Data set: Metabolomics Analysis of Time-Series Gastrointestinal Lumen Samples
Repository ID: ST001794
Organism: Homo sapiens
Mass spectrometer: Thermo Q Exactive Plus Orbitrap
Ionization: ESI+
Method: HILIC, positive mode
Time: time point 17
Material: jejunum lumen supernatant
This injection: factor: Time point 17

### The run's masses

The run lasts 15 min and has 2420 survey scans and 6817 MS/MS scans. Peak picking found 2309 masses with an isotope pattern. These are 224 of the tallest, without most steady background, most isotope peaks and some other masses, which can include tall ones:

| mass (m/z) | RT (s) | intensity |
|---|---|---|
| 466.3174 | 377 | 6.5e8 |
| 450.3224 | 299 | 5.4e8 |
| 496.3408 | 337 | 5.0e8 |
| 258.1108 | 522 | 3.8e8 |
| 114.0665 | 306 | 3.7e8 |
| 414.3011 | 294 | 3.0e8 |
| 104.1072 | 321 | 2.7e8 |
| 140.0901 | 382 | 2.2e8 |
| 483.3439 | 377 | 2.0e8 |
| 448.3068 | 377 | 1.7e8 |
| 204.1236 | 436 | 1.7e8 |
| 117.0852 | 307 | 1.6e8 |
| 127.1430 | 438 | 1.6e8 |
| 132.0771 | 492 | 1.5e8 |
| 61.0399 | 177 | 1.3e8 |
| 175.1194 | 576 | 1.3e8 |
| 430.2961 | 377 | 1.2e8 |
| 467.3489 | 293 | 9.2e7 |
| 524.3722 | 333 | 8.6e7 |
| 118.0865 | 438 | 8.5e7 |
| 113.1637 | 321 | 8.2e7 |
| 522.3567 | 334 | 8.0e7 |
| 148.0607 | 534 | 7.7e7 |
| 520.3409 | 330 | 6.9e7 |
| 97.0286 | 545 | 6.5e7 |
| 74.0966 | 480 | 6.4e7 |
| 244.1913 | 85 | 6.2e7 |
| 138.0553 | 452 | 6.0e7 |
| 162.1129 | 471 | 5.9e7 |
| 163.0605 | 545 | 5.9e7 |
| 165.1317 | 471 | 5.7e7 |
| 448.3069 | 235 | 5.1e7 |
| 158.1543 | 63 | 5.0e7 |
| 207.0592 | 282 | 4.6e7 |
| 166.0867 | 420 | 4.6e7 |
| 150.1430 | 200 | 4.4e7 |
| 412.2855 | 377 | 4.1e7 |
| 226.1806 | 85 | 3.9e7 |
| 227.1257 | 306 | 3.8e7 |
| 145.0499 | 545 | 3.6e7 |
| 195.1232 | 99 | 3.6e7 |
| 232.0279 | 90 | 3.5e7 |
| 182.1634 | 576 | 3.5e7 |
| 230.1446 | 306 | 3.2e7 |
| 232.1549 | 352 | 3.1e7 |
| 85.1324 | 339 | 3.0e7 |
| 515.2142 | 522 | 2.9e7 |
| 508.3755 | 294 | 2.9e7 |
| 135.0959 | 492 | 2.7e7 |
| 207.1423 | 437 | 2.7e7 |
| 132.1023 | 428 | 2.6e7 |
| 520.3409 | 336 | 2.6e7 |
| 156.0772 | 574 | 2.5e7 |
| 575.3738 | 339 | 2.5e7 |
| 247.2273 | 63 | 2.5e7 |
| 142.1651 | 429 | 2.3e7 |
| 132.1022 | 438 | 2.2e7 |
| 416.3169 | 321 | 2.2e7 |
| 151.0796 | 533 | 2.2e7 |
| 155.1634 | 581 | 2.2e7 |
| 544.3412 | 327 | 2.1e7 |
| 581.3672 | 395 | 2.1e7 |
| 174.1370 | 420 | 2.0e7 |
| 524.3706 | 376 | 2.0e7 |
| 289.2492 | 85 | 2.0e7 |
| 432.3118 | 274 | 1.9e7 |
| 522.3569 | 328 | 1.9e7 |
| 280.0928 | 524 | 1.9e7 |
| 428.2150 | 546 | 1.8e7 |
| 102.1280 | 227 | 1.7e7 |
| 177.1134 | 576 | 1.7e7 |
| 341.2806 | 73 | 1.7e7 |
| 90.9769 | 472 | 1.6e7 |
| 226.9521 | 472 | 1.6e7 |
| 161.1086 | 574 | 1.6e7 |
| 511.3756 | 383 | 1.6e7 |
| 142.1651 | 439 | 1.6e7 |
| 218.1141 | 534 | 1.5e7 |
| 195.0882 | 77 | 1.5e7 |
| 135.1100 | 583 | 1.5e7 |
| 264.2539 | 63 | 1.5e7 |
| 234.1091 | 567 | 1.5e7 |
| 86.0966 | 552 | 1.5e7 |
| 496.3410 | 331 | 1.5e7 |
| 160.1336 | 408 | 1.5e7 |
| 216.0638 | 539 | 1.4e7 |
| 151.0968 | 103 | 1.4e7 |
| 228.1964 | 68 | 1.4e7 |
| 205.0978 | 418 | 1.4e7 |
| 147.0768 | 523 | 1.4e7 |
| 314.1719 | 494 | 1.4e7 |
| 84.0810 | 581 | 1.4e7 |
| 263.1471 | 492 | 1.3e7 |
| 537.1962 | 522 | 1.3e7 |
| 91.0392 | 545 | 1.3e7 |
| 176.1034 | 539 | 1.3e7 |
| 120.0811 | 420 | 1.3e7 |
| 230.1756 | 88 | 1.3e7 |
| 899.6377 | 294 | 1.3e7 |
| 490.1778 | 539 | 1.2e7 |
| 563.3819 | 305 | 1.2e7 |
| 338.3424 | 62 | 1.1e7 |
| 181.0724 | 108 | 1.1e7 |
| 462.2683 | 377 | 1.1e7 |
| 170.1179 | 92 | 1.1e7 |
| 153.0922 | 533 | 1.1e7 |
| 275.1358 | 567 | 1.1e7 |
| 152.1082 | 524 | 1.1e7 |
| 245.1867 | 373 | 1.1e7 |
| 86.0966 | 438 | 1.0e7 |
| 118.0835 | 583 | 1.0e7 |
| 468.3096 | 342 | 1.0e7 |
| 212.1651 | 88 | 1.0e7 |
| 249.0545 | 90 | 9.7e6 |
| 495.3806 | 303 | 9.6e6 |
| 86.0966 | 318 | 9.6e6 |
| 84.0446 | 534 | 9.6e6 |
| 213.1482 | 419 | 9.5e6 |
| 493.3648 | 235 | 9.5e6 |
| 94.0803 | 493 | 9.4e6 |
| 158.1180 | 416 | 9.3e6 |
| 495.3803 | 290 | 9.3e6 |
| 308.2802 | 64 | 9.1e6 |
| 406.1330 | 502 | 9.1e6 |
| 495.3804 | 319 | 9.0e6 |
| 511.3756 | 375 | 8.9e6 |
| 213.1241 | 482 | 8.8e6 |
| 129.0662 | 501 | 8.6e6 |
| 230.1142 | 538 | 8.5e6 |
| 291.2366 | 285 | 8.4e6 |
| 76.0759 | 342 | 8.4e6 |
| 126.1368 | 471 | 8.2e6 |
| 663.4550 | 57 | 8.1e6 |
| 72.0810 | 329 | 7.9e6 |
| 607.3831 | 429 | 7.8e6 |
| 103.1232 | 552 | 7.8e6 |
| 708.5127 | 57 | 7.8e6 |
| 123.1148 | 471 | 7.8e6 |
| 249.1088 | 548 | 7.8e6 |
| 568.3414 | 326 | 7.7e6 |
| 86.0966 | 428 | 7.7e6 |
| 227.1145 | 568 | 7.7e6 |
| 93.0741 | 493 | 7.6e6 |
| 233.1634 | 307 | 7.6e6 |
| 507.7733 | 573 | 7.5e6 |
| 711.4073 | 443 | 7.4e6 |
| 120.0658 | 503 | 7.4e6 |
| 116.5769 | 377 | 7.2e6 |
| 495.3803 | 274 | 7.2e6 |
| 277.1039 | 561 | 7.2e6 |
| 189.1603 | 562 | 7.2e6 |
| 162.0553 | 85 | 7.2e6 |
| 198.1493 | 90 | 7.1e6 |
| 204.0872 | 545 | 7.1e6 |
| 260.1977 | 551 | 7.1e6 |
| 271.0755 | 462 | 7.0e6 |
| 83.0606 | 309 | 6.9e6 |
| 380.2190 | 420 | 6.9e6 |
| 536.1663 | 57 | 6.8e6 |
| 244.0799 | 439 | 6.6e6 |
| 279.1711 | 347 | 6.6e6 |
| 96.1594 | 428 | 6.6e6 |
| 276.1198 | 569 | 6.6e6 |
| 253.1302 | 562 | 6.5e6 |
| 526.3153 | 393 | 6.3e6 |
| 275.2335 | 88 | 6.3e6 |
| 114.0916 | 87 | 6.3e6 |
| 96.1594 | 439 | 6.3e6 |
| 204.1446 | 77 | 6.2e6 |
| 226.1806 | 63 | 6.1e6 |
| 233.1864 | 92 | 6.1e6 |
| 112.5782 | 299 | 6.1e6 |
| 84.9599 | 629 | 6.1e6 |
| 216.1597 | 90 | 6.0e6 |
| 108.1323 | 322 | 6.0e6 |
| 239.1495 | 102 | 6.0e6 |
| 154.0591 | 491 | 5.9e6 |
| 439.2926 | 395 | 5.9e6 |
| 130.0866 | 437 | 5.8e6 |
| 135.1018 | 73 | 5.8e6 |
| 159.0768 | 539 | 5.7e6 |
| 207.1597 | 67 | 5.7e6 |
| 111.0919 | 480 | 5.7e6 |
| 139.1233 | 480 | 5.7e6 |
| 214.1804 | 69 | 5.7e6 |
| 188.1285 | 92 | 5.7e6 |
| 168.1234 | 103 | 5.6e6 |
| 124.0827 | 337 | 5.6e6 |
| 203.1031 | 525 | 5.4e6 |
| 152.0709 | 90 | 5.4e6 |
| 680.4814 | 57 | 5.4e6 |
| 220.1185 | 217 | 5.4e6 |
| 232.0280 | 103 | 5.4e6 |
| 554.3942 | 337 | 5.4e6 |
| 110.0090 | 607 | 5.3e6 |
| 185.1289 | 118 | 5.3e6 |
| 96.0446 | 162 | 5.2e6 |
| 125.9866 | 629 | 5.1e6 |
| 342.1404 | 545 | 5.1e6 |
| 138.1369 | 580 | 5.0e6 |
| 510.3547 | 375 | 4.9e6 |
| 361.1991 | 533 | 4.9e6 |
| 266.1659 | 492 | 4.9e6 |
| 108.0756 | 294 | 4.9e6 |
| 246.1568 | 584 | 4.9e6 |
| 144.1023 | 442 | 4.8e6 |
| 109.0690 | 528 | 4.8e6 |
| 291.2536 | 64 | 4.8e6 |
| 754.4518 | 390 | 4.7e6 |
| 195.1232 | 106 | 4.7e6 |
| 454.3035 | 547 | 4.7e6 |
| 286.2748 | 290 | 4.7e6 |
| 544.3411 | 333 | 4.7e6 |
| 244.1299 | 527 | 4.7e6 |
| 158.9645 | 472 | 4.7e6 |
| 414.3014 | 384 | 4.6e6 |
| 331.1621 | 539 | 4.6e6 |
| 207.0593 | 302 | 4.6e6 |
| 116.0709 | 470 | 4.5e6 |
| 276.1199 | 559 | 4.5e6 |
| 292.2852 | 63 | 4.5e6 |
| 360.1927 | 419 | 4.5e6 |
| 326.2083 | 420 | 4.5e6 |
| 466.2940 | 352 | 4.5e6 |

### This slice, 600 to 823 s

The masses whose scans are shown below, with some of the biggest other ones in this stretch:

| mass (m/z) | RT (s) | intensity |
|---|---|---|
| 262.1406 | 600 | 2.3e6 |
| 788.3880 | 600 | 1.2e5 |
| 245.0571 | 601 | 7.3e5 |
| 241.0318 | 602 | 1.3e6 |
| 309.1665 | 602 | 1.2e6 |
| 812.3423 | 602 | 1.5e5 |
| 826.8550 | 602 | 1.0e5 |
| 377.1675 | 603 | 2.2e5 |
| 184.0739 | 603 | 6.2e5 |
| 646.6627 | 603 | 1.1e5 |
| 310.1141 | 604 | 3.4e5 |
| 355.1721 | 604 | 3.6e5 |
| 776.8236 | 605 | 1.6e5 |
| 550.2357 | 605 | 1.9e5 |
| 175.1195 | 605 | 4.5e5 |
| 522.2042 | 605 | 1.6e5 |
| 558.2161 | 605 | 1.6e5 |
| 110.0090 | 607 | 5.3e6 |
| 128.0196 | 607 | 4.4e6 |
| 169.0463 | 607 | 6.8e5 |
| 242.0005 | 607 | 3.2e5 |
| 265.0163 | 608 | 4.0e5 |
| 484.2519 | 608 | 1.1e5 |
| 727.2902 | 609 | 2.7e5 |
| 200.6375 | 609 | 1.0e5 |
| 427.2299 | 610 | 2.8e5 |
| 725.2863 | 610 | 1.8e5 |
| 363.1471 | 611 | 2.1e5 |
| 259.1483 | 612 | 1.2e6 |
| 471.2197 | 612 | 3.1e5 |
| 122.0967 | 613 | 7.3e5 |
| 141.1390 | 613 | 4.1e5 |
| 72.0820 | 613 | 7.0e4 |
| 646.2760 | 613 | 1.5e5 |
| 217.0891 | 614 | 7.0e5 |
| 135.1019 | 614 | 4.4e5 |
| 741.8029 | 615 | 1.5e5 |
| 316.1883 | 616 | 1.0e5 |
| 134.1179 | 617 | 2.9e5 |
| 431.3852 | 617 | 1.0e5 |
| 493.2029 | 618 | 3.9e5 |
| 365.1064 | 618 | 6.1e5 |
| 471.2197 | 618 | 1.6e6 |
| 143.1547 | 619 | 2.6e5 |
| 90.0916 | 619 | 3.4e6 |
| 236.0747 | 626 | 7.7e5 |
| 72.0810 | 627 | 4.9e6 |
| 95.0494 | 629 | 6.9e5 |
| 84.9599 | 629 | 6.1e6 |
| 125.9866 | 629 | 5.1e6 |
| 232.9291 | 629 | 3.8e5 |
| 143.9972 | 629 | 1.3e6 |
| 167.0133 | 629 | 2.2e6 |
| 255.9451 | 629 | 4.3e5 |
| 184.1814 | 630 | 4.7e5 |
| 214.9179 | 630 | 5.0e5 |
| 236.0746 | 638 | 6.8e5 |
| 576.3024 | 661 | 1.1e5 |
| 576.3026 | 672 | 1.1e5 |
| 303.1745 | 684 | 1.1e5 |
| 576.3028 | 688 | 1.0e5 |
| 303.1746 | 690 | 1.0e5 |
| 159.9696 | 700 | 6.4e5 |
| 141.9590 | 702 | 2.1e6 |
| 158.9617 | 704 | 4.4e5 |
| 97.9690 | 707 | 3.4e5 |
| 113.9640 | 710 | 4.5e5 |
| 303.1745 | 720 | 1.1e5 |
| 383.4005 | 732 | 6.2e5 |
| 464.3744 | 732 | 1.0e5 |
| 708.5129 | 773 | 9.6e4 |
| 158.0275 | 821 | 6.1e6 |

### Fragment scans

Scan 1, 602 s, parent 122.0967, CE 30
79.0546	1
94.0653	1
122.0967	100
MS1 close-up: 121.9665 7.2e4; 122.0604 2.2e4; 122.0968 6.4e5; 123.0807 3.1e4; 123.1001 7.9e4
Likely formula C8H11N ([M+H]+, ion C8H12N+). A better scan would help confirm this. Confidence 0.72.
Peak formulas, by exact mass: m/z 122.0967 precursor; m/z 94.0653 C6H8N+; m/z 79.0546 C6H7+
Ranked candidates for C8H11N [M+H]+: 0.24 N-ethylaniline, CCNc1ccccc1; 0.07 4-ethylaniline, CCc1ccc(N)cc1; 0.69 none of these

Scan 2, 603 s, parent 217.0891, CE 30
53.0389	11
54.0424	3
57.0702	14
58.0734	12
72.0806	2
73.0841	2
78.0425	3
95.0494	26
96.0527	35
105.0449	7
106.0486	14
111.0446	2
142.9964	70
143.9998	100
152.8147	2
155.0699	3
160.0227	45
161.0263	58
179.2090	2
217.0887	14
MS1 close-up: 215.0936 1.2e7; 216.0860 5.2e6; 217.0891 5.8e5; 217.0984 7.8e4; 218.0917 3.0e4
Likely magnesium adduct ion: MgC4H16N3O4Na+. Confidence 0.55.

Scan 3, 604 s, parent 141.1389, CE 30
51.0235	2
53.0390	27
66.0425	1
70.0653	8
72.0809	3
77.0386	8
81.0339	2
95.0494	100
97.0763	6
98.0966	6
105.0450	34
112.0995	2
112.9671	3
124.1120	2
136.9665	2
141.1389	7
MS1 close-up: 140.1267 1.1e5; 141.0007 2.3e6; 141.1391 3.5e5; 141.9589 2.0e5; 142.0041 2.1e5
Likely formula C8H16N2 ([M+H]+, ion C8H17N2+). Some main peaks are unassigned, so the spectrum may be mixed. The spectrum may be mixed.

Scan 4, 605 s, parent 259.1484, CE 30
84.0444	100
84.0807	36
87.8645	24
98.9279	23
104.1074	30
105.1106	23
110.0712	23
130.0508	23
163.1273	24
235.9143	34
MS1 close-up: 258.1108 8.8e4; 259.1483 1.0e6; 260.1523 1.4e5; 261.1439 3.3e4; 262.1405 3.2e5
Fragments with one fitting formula: 104.1074 C5H14NO+, 84.0807 C5H10N+, 84.0444 C4H6NO+. Commonly read as 104.1074 (choline), 84.0807 (lysine or pipecolate immonium), 84.0444 (glutamate or glutamine fragment), though other structures fit.

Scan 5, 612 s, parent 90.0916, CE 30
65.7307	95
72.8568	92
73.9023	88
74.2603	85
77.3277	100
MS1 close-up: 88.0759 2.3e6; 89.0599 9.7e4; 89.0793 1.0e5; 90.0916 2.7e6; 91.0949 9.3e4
The ion is C4H12NO+. A better scan would help confirm this. Some main peaks are unassigned, so the spectrum may be mixed.

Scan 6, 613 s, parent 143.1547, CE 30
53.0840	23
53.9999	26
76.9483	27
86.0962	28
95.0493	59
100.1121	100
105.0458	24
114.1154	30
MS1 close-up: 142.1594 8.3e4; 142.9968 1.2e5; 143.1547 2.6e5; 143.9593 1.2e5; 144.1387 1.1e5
Tentative composition C8H19N2+. Some main peaks are unassigned, so the spectrum may be mixed.

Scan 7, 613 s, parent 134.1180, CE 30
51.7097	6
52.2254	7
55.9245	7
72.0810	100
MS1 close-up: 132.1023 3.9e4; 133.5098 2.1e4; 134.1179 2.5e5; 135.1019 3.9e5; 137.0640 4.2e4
Likely formula C6H15NO2 ([M+H]+, ion C6H16NO2+). Confidence 0.87.
Peak formulas, by exact mass: m/z 72.0810 C4H10N+

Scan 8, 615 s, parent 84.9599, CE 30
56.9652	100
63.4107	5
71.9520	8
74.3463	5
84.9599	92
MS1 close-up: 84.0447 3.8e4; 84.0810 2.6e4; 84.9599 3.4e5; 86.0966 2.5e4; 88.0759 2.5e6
Likely inorganic or metal-containing ion. A better scan would help confirm this. Confidence 0.78.

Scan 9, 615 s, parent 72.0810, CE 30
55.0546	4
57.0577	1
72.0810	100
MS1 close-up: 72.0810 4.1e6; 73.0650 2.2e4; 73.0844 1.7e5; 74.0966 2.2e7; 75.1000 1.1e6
The ion is C4H10N+. Confidence 1.00.
Peak formulas, by exact mass: m/z 72.0810 precursor; m/z 55.0546 C4H7+

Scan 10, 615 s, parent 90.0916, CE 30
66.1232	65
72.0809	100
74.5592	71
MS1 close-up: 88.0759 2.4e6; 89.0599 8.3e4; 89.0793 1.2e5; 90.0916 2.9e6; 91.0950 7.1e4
The ion is C4H12NO+. A better scan would help confirm this.

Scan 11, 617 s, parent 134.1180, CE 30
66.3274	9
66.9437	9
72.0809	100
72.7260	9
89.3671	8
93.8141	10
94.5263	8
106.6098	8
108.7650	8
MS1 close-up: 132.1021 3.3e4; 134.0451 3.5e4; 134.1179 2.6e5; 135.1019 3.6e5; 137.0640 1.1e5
Likely formula C6H15NO2 ([M+H]+, ion C6H16NO2+). A better scan would help confirm this. Confidence 0.81.
Peak formulas, by exact mass: m/z 72.0809 C4H10N+

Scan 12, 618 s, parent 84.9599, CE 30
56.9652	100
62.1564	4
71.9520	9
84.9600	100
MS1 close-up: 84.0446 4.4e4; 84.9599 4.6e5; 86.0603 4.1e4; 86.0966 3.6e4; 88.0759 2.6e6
Likely inorganic or metal-containing ion. A better scan would help confirm this. Confidence 0.78.

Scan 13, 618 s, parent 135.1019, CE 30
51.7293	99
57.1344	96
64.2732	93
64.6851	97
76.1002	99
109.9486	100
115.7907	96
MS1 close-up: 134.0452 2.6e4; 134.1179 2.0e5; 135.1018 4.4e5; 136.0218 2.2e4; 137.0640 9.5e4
Tentative composition C6H15O3+. A better scan would help confirm this. Some main peaks are unassigned, so the spectrum may be mixed.

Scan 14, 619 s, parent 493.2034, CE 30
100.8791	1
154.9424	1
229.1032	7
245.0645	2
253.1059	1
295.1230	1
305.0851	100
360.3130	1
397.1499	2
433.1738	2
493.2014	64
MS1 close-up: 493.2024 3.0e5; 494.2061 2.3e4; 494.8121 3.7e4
Likely formula C18H34N2O12 ([M+Na]+, ion C18H34N2NaO12+). Confidence 0.97.
Peak formulas, by exact mass: m/z 493.2014 precursor; m/z 305.0851 C10H18NaO9+; m/z 229.1032 C6H17N2O7+

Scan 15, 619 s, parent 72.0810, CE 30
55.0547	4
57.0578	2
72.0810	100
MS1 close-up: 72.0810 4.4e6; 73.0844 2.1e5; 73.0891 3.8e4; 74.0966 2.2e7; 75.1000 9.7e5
Likely formula C4H9N ([M+H]+, ion C4H10N+). Confidence 0.92.
Peak formulas, by exact mass: m/z 72.0810 precursor; m/z 55.0547 C4H7+
Ranked candidates: 0.25 Pyrrolidine, C1CCNC1 as [M+H]+; 0.05 1-amino-2-methylpropan-2-ol, CC(C)(O)CN as [M+H-H2O]+; 0.70 none of these

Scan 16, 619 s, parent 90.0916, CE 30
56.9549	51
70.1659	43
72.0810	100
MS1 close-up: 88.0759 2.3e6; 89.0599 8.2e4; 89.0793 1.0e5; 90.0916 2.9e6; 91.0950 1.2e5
Likely formula C4H11NO ([M+H]+, ion C4H12NO+). A better scan would help confirm this. Confidence 0.78.
Peak formulas, by exact mass: m/z 72.0810 C4H10N+
Ranked candidates for C4H11NO [M+H]+: 0.19 Dimethylethanolamine, CN(C)CCO; 0.04 2-(ethylamino)ethanol, CCNCCO; 0.03 N-methylpropan-1-amine oxide, CCC[NH+](C)[O-]; 0.74 none of these

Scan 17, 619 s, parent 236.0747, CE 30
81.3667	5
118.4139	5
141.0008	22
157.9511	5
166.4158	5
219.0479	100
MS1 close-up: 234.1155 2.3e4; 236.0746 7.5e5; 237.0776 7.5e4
Tentative composition C12H14NO2S+. Confidence 0.90.
Peak formulas, by exact mass: m/z 219.0479 C12H11O2S+; m/z 141.0008 C6H5O2S+

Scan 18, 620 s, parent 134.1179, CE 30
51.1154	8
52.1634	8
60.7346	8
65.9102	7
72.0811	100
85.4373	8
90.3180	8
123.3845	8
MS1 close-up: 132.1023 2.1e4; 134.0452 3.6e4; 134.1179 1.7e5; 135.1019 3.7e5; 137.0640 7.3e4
Likely formula C6H15NO2 ([M+H]+, ion C6H16NO2+). A better scan would help confirm this. Confidence 0.83.
Peak formulas, by exact mass: m/z 72.0811 C4H10N+
Ranked candidates for C6H15NO2 [M+H]+: 0.22 2-(2-(Dimethylamino)ethoxy)ethanol, CN(C)CCOCCO; 0.04 2-(3-amino-2-methylpropoxy)ethanol, CC(CN)COCCO; 0.74 none of these

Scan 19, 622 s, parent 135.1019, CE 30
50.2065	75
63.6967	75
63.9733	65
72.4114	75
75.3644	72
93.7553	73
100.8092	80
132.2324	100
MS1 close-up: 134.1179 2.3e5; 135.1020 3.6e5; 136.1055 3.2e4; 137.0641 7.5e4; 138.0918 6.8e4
The ion is C6H15O3+. A better scan would help confirm this. Some main peaks are unassigned, so the spectrum may be mixed.

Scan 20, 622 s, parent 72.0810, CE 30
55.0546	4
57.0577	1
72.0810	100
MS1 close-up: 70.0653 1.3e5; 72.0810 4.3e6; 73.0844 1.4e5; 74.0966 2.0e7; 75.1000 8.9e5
The ion is C4H10N+. Confidence 1.00.
Peak formulas, by exact mass: m/z 72.0810 precursor; m/z 55.0546 C4H7+

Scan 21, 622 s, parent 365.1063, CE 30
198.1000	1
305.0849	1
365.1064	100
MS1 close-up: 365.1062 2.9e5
Likely formula C12H22O11 ([M+Na]+, ion C12H22NaO11+). A better scan would help confirm this. Confidence 0.89.
Peak formulas, by exact mass: m/z 365.1064 precursor; m/z 305.0849 C10H18NaO9+
Ranked candidates for C12H22O11 [M+Na]+: 0.43 Melibiose, O=CC(O)C(O)C(O)C(O)COC1OC(CO)C(O)C(O)C1O; 0.57 none of these

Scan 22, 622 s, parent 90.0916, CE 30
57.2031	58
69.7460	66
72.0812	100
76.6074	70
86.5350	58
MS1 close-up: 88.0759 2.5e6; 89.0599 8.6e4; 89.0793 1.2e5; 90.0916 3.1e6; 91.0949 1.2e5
The ion is C4H12NO+. A better scan would help confirm this. Some main peaks are unassigned, so the spectrum may be mixed.

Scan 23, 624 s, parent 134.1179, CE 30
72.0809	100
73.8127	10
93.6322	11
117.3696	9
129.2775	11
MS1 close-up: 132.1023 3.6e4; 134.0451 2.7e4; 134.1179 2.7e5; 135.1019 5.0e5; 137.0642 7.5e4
Likely formula C6H15NO2 ([M+H]+, ion C6H16NO2+). A better scan would help confirm this. Confidence 0.83.
Peak formulas, by exact mass: m/z 72.0809 C4H10N+
Ranked candidates for C6H15NO2 [M+H]+: 0.22 2-(2-(Dimethylamino)ethoxy)ethanol, CN(C)CCOCCO; 0.04 2-(3-amino-2-methylpropoxy)ethanol, CC(CN)COCCO; 0.74 none of these

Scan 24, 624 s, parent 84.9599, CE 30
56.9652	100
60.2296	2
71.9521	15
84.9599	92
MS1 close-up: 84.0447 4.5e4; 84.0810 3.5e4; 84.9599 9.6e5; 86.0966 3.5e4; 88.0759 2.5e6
Likely inorganic or metal-containing ion. A better scan would help confirm this. Confidence 0.78.

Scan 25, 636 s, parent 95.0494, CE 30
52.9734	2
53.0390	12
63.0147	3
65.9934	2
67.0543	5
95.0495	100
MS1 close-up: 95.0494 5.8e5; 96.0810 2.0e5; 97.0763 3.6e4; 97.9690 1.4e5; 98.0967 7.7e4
The ion is C6H7O+. Confidence 0.98.
Peak formulas, by exact mass: m/z 95.0495 precursor; m/z 67.0543 C5H7+; m/z 53.0390 C4H5+
Ranked candidates for C6H6O [M+H]+: 0.16 2-ethynylbut-3-enal, C#CC(C=C)C=O; 0.03 2-methylpent-1-en-3-yn-1-one, CC#CC(C)=C=O; 0.81 none of these

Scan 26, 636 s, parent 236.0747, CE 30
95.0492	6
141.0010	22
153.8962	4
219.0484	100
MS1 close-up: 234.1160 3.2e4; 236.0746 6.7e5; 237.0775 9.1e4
[M+NH4]+ of C12H10O2S: Diphenylsulfone, O=S(=O)(c1ccccc1)c1ccccc1. Confidence 0.95. Class: Benzene and substituted derivatives.
Peak formulas, by exact mass: m/z 219.0484 C12H11O2S+; m/z 141.0010 C6H5O2S+ from *S(=O)(=O)c1ccccc1; m/z 95.0492 C6H7O+
Ranked candidates for C12H10O2S [M+NH4]+: 0.95 Diphenylsulfone, O=S(=O)(c1ccccc1)c1ccccc1; 0.05 none of these

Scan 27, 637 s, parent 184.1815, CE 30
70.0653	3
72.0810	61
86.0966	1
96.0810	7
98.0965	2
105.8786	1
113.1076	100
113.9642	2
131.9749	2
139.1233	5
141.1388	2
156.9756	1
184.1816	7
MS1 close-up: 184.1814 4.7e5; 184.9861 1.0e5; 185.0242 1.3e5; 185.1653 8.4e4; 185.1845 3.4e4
The ion is C10H22N3+. Confidence 1.00.
Peak formulas, by exact mass: m/z 184.1816 precursor; m/z 139.1233 C8H15N2+; m/z 113.1076 C6H13N2+; m/z 96.0810 C6H10N+; m/z 72.0810 C4H10N+

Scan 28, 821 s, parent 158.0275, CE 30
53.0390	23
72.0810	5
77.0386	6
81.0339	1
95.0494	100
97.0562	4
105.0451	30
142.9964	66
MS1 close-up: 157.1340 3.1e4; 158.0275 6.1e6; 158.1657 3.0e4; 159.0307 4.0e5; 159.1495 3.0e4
The ion is C6H8NO2S+. Confidence 1.00.
Peak formulas, by exact mass: m/z 95.0494 C6H7O+; m/z 77.0386 C6H5+; m/z 53.0390 C4H5+

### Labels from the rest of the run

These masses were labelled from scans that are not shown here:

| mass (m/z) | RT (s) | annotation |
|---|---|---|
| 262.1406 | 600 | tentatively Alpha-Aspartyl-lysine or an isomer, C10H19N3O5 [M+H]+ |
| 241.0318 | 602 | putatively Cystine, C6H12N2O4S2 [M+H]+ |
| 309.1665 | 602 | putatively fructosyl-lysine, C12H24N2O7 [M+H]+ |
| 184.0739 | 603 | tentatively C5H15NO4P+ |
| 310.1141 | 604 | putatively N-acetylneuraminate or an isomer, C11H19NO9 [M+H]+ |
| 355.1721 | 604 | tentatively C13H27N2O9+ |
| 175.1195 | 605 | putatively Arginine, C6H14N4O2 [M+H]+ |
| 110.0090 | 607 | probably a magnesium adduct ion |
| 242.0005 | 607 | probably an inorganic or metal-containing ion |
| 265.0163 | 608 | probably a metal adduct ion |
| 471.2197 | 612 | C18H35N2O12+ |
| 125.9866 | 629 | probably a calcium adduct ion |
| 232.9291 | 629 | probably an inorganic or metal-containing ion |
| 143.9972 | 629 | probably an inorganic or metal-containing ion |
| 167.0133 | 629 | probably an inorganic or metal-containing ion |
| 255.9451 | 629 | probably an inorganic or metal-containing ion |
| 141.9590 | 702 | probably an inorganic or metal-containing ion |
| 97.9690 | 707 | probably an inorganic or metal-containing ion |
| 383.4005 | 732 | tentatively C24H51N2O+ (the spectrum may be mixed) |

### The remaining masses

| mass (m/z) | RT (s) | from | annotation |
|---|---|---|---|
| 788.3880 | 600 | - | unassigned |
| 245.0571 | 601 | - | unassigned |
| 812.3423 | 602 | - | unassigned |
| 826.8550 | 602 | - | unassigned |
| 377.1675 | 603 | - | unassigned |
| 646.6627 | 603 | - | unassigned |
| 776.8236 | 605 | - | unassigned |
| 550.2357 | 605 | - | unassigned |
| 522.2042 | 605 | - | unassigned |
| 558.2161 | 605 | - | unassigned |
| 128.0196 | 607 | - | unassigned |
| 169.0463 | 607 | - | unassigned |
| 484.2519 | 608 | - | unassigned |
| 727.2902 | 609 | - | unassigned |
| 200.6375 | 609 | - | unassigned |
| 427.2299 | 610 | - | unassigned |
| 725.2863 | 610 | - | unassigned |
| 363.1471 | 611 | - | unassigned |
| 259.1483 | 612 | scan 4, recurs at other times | unassigned (perhaps background, or a peak's tail) |
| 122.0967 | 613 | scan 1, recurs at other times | probably C8H11N [M+H]+ (perhaps background, or a peak's tail) |
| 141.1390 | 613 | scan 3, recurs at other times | probably C8H16N2 [M+H]+ (the spectrum may be mixed) (perhaps background, or a peak's tail) |
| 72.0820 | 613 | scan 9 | C4H10N+ |
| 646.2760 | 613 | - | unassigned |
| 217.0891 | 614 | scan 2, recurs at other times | probably a magnesium adduct ion (perhaps background, or a peak's tail) |
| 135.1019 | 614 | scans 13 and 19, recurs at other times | tentatively C6H15O3+ (the spectrum may be mixed) (perhaps background, or a peak's tail) |
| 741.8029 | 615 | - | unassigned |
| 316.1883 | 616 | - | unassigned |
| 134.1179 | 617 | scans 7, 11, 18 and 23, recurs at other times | probably C6H15NO2 [M+H]+ (perhaps background, or a peak's tail) |
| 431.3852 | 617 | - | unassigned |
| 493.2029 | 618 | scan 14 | probably C18H34N2O12 [M+Na]+ |
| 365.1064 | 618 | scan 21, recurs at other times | probably C12H22O11 [M+Na]+ (perhaps background, or a peak's tail) |
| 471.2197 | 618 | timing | probably [M+H]+ of the molecule that gives 493.2029 (C18H34N2O12) |
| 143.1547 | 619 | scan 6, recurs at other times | tentatively C8H19N2+ (the spectrum may be mixed) (perhaps background, or a peak's tail) |
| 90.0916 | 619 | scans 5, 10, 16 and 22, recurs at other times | probably C4H11NO [M+H]+ (perhaps background, or a peak's tail) |
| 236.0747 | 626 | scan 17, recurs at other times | tentatively C12H14NO2S+ (perhaps background, or a peak's tail) |
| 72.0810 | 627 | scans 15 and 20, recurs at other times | probably C4H9N [M+H]+ (perhaps background, or a peak's tail) |
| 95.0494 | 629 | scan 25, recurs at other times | C6H7O+ (perhaps background, or a peak's tail) |
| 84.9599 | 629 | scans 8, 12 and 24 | probably an inorganic or metal-containing ion |
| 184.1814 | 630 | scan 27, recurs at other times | C10H22N3+ (perhaps background, or a peak's tail) |
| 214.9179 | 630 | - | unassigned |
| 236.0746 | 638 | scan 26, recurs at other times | Diphenylsulfone, C12H10O2S [M+NH4]+, usually a lab contaminant (perhaps background, or a peak's tail) |
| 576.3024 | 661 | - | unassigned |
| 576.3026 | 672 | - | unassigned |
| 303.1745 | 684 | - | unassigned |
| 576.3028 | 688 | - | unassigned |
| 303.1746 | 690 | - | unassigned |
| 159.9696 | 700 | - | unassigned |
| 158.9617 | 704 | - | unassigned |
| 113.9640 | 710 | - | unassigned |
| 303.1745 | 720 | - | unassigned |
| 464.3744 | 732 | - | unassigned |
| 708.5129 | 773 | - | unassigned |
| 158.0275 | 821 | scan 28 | C6H8NO2S+ |

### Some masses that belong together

- At 618 s, 2 masses probably come from one molecule, C18H34N2O12: 493.2029 [M+Na]+ and 471.2197 [M+H]+.